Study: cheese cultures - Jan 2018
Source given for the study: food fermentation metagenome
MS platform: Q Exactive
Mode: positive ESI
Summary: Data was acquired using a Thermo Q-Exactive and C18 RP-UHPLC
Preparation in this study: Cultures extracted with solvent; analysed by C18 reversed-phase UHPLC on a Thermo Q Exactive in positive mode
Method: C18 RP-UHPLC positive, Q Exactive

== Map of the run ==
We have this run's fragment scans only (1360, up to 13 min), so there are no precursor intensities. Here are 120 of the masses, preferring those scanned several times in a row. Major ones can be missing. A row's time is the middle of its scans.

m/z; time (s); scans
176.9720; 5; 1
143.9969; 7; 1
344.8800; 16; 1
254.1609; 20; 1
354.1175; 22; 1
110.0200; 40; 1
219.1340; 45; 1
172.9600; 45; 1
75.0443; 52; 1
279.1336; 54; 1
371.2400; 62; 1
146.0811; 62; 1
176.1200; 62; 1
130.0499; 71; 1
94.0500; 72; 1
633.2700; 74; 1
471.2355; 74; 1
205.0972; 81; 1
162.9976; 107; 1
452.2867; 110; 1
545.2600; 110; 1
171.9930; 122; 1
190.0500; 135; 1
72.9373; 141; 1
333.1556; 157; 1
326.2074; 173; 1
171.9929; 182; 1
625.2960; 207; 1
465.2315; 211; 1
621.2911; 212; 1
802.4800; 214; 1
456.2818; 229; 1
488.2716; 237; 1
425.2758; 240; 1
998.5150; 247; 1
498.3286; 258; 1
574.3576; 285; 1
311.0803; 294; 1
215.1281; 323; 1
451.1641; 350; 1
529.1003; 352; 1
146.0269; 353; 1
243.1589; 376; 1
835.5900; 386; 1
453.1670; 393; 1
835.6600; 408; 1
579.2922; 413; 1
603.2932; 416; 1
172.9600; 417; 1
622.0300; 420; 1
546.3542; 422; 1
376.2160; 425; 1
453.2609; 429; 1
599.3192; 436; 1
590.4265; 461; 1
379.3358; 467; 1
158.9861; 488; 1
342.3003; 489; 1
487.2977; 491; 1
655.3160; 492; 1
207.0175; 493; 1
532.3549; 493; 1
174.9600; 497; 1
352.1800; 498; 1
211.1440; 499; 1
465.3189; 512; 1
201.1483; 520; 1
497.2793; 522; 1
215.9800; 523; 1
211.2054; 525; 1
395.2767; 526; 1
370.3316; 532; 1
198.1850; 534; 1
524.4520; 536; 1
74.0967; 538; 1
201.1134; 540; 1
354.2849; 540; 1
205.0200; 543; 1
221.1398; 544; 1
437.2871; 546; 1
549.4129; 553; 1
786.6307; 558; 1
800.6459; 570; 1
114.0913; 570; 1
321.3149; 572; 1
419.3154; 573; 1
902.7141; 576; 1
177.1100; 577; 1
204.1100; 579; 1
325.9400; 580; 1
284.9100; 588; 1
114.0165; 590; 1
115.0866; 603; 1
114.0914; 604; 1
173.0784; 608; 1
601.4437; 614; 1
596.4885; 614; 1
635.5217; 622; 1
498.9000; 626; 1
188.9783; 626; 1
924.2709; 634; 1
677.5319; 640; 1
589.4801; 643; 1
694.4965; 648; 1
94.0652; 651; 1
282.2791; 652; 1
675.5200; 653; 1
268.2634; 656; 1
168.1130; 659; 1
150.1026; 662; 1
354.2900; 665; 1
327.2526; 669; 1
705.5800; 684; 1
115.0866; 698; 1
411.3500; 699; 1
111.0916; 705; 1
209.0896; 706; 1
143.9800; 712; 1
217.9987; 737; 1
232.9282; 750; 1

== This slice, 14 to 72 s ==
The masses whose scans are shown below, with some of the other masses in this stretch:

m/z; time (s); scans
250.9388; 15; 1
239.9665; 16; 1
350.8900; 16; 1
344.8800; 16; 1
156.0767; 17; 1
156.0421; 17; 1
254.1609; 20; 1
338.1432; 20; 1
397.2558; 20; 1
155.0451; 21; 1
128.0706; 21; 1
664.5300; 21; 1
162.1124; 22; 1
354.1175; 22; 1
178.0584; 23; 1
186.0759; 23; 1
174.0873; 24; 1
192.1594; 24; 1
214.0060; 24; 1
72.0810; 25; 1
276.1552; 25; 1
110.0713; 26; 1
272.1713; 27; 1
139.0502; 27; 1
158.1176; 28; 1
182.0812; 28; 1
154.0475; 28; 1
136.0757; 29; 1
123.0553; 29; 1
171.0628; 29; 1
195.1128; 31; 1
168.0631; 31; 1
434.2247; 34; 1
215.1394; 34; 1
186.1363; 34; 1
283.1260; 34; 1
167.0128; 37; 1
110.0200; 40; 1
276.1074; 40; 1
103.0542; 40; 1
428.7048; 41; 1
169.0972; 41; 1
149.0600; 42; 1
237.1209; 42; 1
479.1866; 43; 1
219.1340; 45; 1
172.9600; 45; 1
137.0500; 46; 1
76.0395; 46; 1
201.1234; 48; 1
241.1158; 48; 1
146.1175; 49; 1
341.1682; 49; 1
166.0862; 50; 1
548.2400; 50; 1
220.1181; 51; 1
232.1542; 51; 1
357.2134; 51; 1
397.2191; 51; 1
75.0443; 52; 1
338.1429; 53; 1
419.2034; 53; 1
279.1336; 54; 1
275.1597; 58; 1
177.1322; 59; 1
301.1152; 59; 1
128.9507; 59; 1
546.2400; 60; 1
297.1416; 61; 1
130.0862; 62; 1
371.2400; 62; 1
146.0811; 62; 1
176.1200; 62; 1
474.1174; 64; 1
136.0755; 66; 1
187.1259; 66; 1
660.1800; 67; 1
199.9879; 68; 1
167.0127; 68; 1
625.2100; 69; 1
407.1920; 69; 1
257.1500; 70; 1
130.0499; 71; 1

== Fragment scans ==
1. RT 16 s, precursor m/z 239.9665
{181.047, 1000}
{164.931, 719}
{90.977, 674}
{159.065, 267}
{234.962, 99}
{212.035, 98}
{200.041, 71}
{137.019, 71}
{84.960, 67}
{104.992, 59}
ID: Reads as inorganic or metal-containing ion. A better scan would help confirm this. Confidence 0.78.

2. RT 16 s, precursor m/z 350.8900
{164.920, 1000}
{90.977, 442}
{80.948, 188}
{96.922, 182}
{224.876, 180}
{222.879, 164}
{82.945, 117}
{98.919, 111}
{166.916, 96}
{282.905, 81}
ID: Reads as inorganic or metal-containing ion. Confidence 0.80.

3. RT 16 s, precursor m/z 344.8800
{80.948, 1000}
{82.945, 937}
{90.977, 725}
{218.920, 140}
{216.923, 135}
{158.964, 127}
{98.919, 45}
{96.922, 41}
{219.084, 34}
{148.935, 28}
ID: Reads as inorganic or metal-containing ion. Confidence 0.65.

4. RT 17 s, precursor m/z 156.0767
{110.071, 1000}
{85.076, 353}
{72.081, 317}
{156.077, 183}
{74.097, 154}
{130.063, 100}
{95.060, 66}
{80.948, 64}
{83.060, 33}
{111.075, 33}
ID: [M+H]+ of C6H9N3O2; best candidate, uncertain: histidine, NC(Cc1c[nH]cn1)C(=O)O. Confidence 0.61.
Annotated peaks: 72.081 = C4H10N+ loss of C2N2O2; 85.076 = C4H9N2+ loss of C2HNO2; 95.060 = C5H7N2+ loss of CH3NO2; 110.071 = C5H8N3+ loss of CH2O2; 156.077 = precursor
Possible structures for C6H9N3O2 [M+H]+ (probability): histidine, NC(Cc1c[nH]cn1)C(=O)O 0.61; other 0.39

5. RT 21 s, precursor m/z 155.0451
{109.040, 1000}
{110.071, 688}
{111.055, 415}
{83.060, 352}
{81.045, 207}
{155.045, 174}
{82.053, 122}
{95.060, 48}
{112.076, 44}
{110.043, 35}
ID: [M+H]+ of C6H6N2O3; best candidate, uncertain: 3-(1H-imidazol-5-yl)-2-oxopropanoic acid, O=C(O)C(=O)Cc1cnc[nH]1. Confidence 0.51.
Annotated peaks: 81.045 = C4H5N2+ loss of C2H2O3; 83.060 = C4H7N2+ loss of C2O3; 109.040 = C5H5N2O+ loss of CH2O2; 111.055 = C5H7N2O+ loss of CO2; 155.045 = precursor
Possible structures for C6H6N2O3 [M+H]+ (probability): 3-(1H-imidazol-5-yl)-2-oxopropanoic acid, O=C(O)C(=O)Cc1cnc[nH]1 0.51; other 0.49

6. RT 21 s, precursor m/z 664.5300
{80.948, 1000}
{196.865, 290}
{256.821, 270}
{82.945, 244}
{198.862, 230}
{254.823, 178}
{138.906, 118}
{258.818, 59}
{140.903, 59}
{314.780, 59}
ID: Reads as inorganic or metal-containing ion. Confidence 0.80.

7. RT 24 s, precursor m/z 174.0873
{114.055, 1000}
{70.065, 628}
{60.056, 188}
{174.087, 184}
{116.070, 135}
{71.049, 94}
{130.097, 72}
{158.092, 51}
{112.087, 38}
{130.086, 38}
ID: [M+H]+ of C6H11N3O3; best candidate, uncertain: 2-oxoarginine, N=C(N)NCCCC(=O)C(=O)O. Confidence 0.70. Likely class: Carboxylic acids and derivatives.
Annotated peaks: 70.065 = C4H8N+ loss of C2H4N2O3; 71.049 = C4H7O+ loss of C2H5N3O2; 114.055 = C5H8NO2+ loss of CH4N2O; 116.070 = C5H10NO2+ loss of CH2N2O; 130.097 = C5H12N3O+ loss of CO2; 174.087 = precursor
Possible structures for C6H11N3O3 [M+H]+ (probability): 2-oxoarginine, N=C(N)NCCCC(=O)C(=O)O 0.70; other 0.30

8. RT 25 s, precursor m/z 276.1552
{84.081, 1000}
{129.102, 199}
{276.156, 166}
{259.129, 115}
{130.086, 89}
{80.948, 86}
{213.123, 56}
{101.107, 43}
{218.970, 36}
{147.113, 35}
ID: Tentatively lysylglutamic acid, NCCCCC(N)C(=O)NC(CCC(=O)O)C(=O)O or a related isomer (C11H21N3O5, [M+H]+). Confidence 0.52.
Annotated peaks: 84.081 = C5H10N+ loss of C6H12N2O5; 101.107 = C5H13N2+ loss of C6H9NO5; 129.102 = C6H13N2O+ loss of C5H9NO4; 130.086 = C6H12NO2+ loss of C5H10N2O3; 213.123 = C10H17N2O3+ loss of CH5NO2; 259.129 = C11H19N2O5+ loss of NH3; 276.156 = precursor

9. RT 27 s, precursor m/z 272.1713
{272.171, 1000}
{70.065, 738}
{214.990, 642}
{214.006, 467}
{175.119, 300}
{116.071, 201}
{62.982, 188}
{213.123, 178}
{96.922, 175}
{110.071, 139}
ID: Ion C11H22N5O3+, likely [M+H]+ of C11H21N5O3; structure open. Confidence 0.91.
Annotated peaks: 70.065 = C4H8N+; 110.071 = C5H8N3+ loss of C6H14N2O3; 116.071 = C5H10NO2+ loss of C6H12N4O; 175.119 = C6H15N4O2+ loss of C5H7NO; 213.123 = C10H17N2O3+ loss of CH5N3; 272.171 = precursor
Possible structures for C11H21N5O3 [M+H]+ (probability): NC(N)=NCCCC(N)C(=O)N1CCCC1C(=O)O 0.26; Prolylarginine, N=C(N)NCCCC(NC(=O)C1CCCN1)C(=O)O 0.11; other 0.63

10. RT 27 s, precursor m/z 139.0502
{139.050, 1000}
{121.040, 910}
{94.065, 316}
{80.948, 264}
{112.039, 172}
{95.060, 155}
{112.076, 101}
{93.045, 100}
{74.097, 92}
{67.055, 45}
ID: [M+H]+ of C6H6N2O2; best candidate, uncertain: Urocanic acid, O=C(O)C=Cc1cnc[nH]1. Confidence 0.62.
Annotated peaks: 67.055 = C5H7+ loss of CN2O2; 93.045 = C5H5N2+ loss of CH2O2; 95.060 = C5H7N2+ loss of CO2; 112.039 = C5H6NO2+ loss of HCN; 121.040 = C6H5N2O+ loss of H2O; 139.050 = precursor
Possible structures for C6H6N2O2 [M+H]+ (probability): Urocanic acid, O=C(O)C=Cc1cnc[nH]1 0.62; 2-methanimidoyl-1H-pyrrole-3-carboxylic acid, N=Cc1[nH]ccc1C(=O)O 0.04; 2-(1H-pyrimidin-6-ylidene)acetic acid, O=C(O)C=C1C=CN=CN1 0.04; other 0.30

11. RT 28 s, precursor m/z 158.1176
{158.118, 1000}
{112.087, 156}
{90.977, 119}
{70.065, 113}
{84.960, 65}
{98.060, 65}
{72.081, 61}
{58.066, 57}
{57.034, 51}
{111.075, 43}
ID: Ion C8H16NO2+, likely [M+H]+ of C8H15NO2; structure open.

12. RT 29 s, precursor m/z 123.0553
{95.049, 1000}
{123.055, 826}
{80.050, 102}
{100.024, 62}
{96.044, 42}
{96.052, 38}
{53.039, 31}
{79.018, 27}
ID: Ion formula C6H7N2O+; adduct and structure open.

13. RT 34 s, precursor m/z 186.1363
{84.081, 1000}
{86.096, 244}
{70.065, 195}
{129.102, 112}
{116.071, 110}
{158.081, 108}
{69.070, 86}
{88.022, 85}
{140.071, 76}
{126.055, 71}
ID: By mass alone: 129.102 C6H13N2O+, 116.071 C5H10NO2+.

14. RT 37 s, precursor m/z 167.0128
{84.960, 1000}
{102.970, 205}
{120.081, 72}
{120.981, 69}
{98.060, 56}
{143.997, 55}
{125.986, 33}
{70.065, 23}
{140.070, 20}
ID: Reads as calcium adduct ion (CaC5H7N2O2+). Confidence 0.86.

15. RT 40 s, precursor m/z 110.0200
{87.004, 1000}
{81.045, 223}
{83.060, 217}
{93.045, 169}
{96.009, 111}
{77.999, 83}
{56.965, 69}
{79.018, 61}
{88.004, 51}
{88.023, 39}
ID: No confident match or formula.

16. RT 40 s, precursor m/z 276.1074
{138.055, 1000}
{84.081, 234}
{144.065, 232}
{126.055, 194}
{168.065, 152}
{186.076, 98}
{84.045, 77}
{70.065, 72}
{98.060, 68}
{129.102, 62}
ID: [M+H-H2O]+ of C11H19NO8, probably N-Acetylmuramic Acid, CC(=O)NC1C(O)OC(CO)C(O)C1OC(C)C(=O)O. Confidence 0.75. Likely class: Organooxygen compounds.
Annotated peaks: 70.065 = C4H8N+; 84.045 = C4H6NO+ loss of C7H12O6; 84.081 = C5H10N+ loss of C6H8O7; 98.060 = C5H8NO+ loss of C6H10O6; 126.055 = C6H8NO2+ loss of C5H10O5; 138.055 = C7H8NO2+ loss of C4H10O5; 144.065 = C6H10NO3+ loss of C5H8O4; 168.065 = C8H10NO3+ loss of C3H8O4; 186.076 = C8H12NO4+ loss of C3H6O3
Possible structures (probability): N-Acetylmuramic Acid, CC(=O)NC1C(O)OC(CO)C(O)C1OC(C)C(=O)O as [M+H-H2O]+ 0.75; CC(O)=NC1C2OCC(O2)C(O)C1OC(C)C(=O)O as [M+H]+ 0.13; other 0.12

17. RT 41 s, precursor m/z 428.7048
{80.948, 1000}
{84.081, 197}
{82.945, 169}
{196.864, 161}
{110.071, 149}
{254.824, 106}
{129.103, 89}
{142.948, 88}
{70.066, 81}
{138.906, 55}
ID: By mass alone: 129.103 C6H13N2O+, 110.071 C5H8N3+, 84.081 C5H10N+, 70.066 C4H8N+.

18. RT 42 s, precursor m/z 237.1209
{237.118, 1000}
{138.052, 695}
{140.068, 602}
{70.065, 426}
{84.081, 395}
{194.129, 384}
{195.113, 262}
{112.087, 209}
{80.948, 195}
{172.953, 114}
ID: By mass alone: 112.087 C5H10N3+, 84.081 C5H10N+, 70.065 C4H8N+.

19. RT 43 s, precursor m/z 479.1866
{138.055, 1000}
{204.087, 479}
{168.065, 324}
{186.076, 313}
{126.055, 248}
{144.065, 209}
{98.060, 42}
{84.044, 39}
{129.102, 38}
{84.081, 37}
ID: [M+H-H2O]+ of C19H32N2O13; probably (NAG)(NAM)-None, CC(=O)NC1C(OC2C(CO)OC(O)C(NC(C)=O)C2OC(C)C(=O)O)OC(CO)C(O)C1O or a near isomer. Confidence 0.82. Likely class: Organooxygen compounds.
Annotated peaks: 98.060 = C5H8NO+; 126.055 = C6H8NO2+; 138.055 = C7H8NO2+; 144.065 = C6H10NO3+; 168.065 = C8H10NO3+; 186.076 = C8H12NO4+; 204.087 = C8H14NO5+
Possible structures (probability): (NAG)(NAM)-None, CC(=O)NC1C(OC2C(CO)OC(O)C(NC(C)=O)C2OC(C)C(=O)O)OC(CO)C(O)C1O as [M+H-H2O]+ 0.48; (NAG)(anNAM)-None, CC(=O)NC1C(OC2C3COC(O3)C(NC(C)=O)C2OC(C)C(=O)O)OC(CO)C(O)C1O as [M+H]+ 0.07; beta-MurNAc-(1->4)-GlcpNAc, CC(=O)NC1C(O)OC(CO)C(OC2OC(CO)C(O)C(OC(C)C(=O)O)C2NC(C)=O)C1O as [M+H-H2O]+ 0.07; CC(=O)NC1C(OC(=O)C(C)OC2C(O)C(CO)OC(O)C2NC(C)=O)OC(CO)C(O)C1O as [M+H-H2O]+ 0.03; other 0.35

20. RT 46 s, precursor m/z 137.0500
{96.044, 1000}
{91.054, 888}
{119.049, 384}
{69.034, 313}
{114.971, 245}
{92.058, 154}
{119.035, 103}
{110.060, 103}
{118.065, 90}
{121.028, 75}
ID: Unknown.

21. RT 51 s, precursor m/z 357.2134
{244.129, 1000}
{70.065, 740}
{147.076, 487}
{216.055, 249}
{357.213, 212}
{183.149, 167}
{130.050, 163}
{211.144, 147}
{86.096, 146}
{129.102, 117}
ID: Tentatively Ile-Pro-Gln, CCC(C)C(N)C(=O)N1CCCC1C(=O)NC(CCC(N)=O)C(=O)O or a related isomer (C16H28N4O5, [M+H]+). Confidence 0.53.
Annotated peaks: 70.065 = C4H8N+; 86.096 = C5H12N+; 129.102 = C6H13N2O+; 130.050 = C5H8NO3+; 147.076 = C5H11N2O3+; 183.149 = C10H19N2O+ loss of C6H10N2O4; 211.144 = C11H19N2O2+ loss of C5H10N2O3; 244.129 = C10H18N3O4+ loss of C6H11NO; 357.213 = precursor
Possible structures for C16H28N4O5 [M+H]+ (probability): Ile-Pro-Gln, CCC(C)C(N)C(=O)N1CCCC1C(=O)NC(CCC(N)=O)C(=O)O 0.38; Leu-Pro-Gln, CC(C)CC(N)C(=O)N1CCCC1C(=O)NC(CCC(N)=O)C(=O)O 0.20; other 0.42

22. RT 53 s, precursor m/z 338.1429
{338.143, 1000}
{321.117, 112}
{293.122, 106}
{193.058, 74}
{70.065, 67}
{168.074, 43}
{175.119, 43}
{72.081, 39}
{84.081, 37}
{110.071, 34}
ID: Mass differences fit NH3 to 321.117, CH3NO to 293.122. By mass alone: 110.071 C5H8N3+, 84.081 C5H10N+, 72.081 C4H10N+, 70.065 C4H8N+. Ranked ion formulas (unconfirmed): C12H21N5NaO5+, score 0.15.

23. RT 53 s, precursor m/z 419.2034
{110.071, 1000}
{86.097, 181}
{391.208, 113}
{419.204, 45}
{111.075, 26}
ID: Best ion formula, uncertain: C19H27N6O5+. This ion alone may not settle the call. Confidence 0.60.
Annotated peaks: 86.097 = C5H12N+; 110.071 = C5H8N3+; 391.208 = C18H27N6O4+ loss of CO; 419.204 = precursor

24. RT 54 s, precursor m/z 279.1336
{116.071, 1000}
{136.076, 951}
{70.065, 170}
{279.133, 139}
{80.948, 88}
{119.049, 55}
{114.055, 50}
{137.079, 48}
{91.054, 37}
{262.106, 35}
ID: [M+H]+ of tyrosyl-proline (C14H18N2O4); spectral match. NC(Cc1ccc(O)cc1)C(=O)N1CCCC1C(=O)O Isomers are not excluded. Class: Carboxylic acids and derivatives.
Annotated peaks: 70.065 = C4H8N+ pyrrolinium (proline/pyrrolidine immonium); 91.054 = C7H7+ benzyl/tropylium; 114.055 = C5H8NO2+ loss of C9H11NO2; 116.071 = C5H10NO2+ loss of C9H9NO2; 119.049 = C8H7O+ loss of C6H12N2O3; 136.076 = C8H10NO+ tyrosine immonium; 262.106 = C14H16NO4+ loss of NH3; 279.133 = precursor

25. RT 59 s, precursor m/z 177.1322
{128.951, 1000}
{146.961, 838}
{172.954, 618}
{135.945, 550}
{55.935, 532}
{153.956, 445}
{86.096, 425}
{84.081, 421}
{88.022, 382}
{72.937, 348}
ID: Unknown.

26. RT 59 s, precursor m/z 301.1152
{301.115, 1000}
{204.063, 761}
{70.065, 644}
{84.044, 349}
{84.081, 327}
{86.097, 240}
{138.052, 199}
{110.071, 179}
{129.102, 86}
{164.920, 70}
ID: Elutes with scan 24, and together they fit one molecule, C14H18N2O4, as [M+H]+ there and [M+Na]+ here. The ion is then C14H18N2NaO4+.
Annotated peaks: 70.065 = C4H8N+; 84.044 = C4H6NO+; 84.081 = C5H10N+; 86.097 = C5H12N+; 129.102 = C6H13N2O+ loss of C8H5NaO3; 138.052 = C5H9NNaO2+ loss of C9H9NO2; 204.063 = C9H11NNaO3+ loss of C5H7NO; 301.115 = precursor
Possible structures for C14H18N2O4 [M+Na]+ (probability): prolyltyrosine, O=C(O)C(Cc1ccc(O)cc1)NC(=O)C1CCCN1 0.12; other 0.88

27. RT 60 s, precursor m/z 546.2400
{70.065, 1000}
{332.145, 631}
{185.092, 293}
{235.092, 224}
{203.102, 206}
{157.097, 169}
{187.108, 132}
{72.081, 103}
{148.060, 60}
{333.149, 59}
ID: By mass alone: 157.097 C7H13N2O2+, 72.081 C4H10N+, 70.065 C4H8N+. Ranked ion formulas (unconfirmed): C22H36N5O11+, score 0.23.

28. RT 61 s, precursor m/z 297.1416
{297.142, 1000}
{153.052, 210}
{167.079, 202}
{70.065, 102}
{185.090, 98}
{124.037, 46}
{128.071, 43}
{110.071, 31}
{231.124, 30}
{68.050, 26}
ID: Ion C12H22N2NaO5+, likely [M+Na]+ of C12H22N2O5; structure open. Confidence 0.74.
Annotated peaks: 68.050 = C4H6N+; 70.065 = C4H8N+; 124.037 = C4H7NNaO2+ loss of C8H15NO3; 128.071 = C6H10NO2+ loss of C6H12NNaO3; 153.052 = C6H10NaO3+ loss of C6H12N2O2; 167.079 = C6H12N2NaO2+ loss of C6H10O3; 185.090 = C6H14N2NaO3+ loss of C6H8O2; 297.142 = precursor
Possible structures for C12H22N2O5 [M+Na]+ (probability): COC(=O)C(N)CCCN(O)C(=O)C=C(C)CCO (in silico) 0.17; other 0.83

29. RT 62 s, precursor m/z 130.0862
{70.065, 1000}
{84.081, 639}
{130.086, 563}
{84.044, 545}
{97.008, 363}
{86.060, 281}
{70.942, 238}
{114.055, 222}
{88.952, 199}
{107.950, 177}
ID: Best ion formula, uncertain: C6H12NO2+. The call may need more than this one scan. Confidence 0.81.
Annotated peaks: 70.065 = C4H8N+ loss of C2H4O2; 84.044 = C4H6NO+ loss of C2H6O; 84.081 = C5H10N+ loss of CH2O2; 86.060 = C4H8NO+ loss of C2H4O; 114.055 = C5H8NO2+ loss of CH4; 130.086 = precursor

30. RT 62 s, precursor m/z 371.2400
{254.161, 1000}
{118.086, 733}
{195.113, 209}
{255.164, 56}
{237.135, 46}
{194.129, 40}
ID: By mass alone: 118.086 C5H12NO2+.

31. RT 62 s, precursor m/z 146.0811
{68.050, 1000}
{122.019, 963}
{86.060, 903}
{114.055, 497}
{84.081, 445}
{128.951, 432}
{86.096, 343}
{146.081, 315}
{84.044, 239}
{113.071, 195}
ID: Ion C6H12NO3+, likely [M+H]+ of C6H11NO3; structure open. Confidence 0.84.
Annotated peaks: 68.050 = C4H6N+ loss of C2H6O3; 84.044 = C4H6NO+ loss of C2H6O2; 84.081 = C5H10N+ loss of CH2O3; 86.060 = C4H8NO+ loss of C2H4O2; 114.055 = C5H8NO2+ loss of CH4O; 146.081 = precursor

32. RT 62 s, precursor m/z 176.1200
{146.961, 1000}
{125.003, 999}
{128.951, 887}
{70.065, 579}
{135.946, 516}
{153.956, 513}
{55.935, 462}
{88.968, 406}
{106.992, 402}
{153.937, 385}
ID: By mass alone: 70.065 C4H8N+.

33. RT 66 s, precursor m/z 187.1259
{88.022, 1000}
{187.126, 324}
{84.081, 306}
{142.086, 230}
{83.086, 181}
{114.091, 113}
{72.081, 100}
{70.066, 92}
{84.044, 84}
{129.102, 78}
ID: Best ion formula, uncertain: C9H19N2S+. A better scan would help confirm this. Confidence 0.90.
Annotated peaks: 70.066 = C4H8N+ loss of C5H11NS; 72.081 = C4H10N+ loss of C5H9NS; 83.086 = C6H11+ loss of C3H8N2S; 84.081 = C5H10N+ loss of C4H9NS; 88.022 = C3H6NS+ loss of C6H13N; 187.126 = precursor
Possible structures for C9H18N2S [M+H]+ (probability): 3-cyclohexyl-1,1-dimethylthiourea, CN(C)C(=S)NC1CCCCC1 0.34; other 0.66

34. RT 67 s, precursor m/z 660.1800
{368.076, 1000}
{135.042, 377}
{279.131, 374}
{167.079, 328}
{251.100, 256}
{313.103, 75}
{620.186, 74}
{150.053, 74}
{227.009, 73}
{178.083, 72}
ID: Ranked ion formulas (unconfirmed): C31H31N3NaO12+, score 0.22.

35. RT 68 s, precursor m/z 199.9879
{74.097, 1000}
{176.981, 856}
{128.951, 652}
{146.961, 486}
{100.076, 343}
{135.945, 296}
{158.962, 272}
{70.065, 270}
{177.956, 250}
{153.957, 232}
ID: Reads as inorganic or metal-containing ion. Confidence 0.80.

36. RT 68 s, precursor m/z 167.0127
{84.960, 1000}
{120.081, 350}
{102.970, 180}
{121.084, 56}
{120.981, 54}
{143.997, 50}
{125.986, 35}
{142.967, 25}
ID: Reads as calcium adduct ion (CaC5H7N2O2+). Confidence 0.86.

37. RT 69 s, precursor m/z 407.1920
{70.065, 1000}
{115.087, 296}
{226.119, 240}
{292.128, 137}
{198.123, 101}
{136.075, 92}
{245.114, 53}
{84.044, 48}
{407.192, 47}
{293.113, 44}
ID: [M+H]+ of C19H26N4O6; probably Pro-Gln-Tyr, NC(=O)CCC(NC(=O)C1CCCN1)C(=O)NC(Cc1ccc(O)cc1)C(=O)O or a near isomer. Confidence 0.74. Likely class: Polypeptides.
Annotated peaks: 70.065 = C4H8N+; 84.044 = C4H6NO+; 115.087 = C5H11N2O+; 136.075 = C8H10NO+; 198.123 = C9H16N3O2+; 226.119 = C10H16N3O3+ loss of C9H11NO3; 245.114 = C10H17N2O5+ loss of C9H10N2O; 292.128 = C14H18N3O4+ loss of C5H9NO2; 293.113 = C14H17N2O5+ loss of C5H10N2O; 407.192 = precursor

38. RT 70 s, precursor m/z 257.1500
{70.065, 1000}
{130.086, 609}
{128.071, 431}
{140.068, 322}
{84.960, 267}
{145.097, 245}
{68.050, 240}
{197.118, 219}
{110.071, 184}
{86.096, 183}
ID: By mass alone: 145.097 C6H13N2O2+, 130.086 C6H12NO2+, 128.071 C6H10NO2+, 110.071 C5H8N3+, 86.096 C5H12N+, 70.065 C4H8N+, 68.050 C4H6N+. Ranked ion formulas (unconfirmed): C12H21N2O4+, score 0.16.

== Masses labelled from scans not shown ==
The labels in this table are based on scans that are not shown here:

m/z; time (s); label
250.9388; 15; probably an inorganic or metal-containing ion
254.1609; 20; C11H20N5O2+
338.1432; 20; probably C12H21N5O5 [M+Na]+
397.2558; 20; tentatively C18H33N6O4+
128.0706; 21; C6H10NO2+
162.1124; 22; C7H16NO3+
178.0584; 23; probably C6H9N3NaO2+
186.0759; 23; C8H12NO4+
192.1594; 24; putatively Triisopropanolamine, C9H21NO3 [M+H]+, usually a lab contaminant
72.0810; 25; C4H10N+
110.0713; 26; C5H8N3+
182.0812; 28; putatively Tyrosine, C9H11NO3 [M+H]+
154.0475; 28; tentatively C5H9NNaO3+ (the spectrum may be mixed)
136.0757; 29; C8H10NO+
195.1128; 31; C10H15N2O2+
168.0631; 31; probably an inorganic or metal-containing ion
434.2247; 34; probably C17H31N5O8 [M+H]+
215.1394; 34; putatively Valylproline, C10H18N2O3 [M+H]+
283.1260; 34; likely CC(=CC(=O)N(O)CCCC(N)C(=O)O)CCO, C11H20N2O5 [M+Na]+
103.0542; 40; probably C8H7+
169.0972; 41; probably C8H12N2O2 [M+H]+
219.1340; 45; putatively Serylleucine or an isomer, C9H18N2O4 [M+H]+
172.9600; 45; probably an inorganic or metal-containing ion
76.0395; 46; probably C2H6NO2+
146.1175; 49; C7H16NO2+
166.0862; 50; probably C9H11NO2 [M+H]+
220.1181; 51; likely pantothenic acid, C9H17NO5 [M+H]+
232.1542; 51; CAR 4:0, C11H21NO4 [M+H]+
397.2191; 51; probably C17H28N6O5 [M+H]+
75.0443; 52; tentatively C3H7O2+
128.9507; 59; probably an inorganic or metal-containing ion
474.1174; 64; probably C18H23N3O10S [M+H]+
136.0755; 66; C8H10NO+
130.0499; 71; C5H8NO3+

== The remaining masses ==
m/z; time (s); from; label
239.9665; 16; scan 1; probably an inorganic or metal-containing ion
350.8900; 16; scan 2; probably an inorganic or metal-containing ion
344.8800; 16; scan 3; probably an inorganic or metal-containing ion
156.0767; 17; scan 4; tentatively histidine, C6H9N3O2 [M+H]+
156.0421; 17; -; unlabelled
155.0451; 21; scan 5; tentatively 3-(1H-imidazol-5-yl)-2-oxopropanoic acid, C6H6N2O3 [M+H]+
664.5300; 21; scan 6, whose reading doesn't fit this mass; unlabelled
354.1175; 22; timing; probably [M+K]+ of the molecule that gives 338.1432 (C12H21N5O5)
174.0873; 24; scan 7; tentatively 2-oxoarginine, C6H11N3O3 [M+H]+
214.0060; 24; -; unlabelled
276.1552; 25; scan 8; tentatively lysylglutamic acid or an isomer, C11H21N3O5 [M+H]+
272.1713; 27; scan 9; probably C11H21N5O3 [M+H]+
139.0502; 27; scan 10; tentatively Urocanic acid, C6H6N2O2 [M+H]+
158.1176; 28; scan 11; probably C8H15NO2 [M+H]+
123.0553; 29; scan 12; probably C6H7N2O+
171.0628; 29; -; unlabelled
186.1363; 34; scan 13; unlabelled
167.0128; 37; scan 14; probably a calcium adduct ion
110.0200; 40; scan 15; unlabelled
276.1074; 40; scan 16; likely N-Acetylmuramic Acid, C11H19NO8 [M+H-H2O]+
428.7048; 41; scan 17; unlabelled
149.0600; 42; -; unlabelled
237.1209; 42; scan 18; unlabelled
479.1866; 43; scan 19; likely (NAG)(NAM)-None or an isomer, C19H32N2O13 [M+H-H2O]+
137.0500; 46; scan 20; unlabelled
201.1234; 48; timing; probably [M+H-H2O]+ of the molecule that gives 219.1340 (putatively Serylleucine or an isomer)
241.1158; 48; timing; probably [M+Na]+ of the molecule that gives 219.1340 (putatively Serylleucine or an isomer)
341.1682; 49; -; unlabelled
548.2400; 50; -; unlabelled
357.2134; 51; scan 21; tentatively Ile-Pro-Gln or an isomer, C16H28N4O5 [M+H]+
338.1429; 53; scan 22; unlabelled
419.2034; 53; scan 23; tentatively C19H27N6O5+
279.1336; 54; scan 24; putatively tyrosyl-proline, C14H18N2O4 [M+H]+
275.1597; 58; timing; probably [M+H]+ of the molecule that gives 297.1416 (C12H22N2O5)
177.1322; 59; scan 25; unlabelled
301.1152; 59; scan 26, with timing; probably [M+Na]+ of the molecule that gives 279.1336 (putatively tyrosyl-proline)
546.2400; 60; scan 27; unlabelled
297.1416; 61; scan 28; probably C12H22N2O5 [M+Na]+
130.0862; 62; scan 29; tentatively C6H12NO2+
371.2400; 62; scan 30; unlabelled
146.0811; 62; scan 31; probably C6H11NO3 [M+H]+
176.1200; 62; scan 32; unlabelled
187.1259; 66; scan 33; tentatively C9H19N2S+
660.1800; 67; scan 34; unlabelled
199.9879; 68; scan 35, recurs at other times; probably an inorganic or metal-containing ion (perhaps background, or a peak's tail)
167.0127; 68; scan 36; probably a calcium adduct ion
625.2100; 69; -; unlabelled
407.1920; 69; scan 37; likely Pro-Gln-Tyr or an isomer, C19H26N4O6 [M+H]+
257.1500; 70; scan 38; unlabelled

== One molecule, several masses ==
- At 20 s, 2 masses probably come from one molecule, C12H21N5O5: 338.1432 [M+Na]+ and 354.1175 [M+K]+.
- At 45 s, 3 masses probably come from one molecule, putatively Serylleucine or an isomer (C9H18N2O4): 219.1340 [M+H]+, 241.1158 [M+Na]+ and 201.1234 [M+H-H2O]+.
- At 54 s, 2 masses probably come from one molecule, putatively tyrosyl-proline (C14H18N2O4): 279.1336 [M+H]+ and 301.1152 [M+Na]+.
- At 61 s, 2 masses probably come from one molecule, C12H22N2O5: 297.1416 [M+Na]+ and 275.1597 [M+H]+.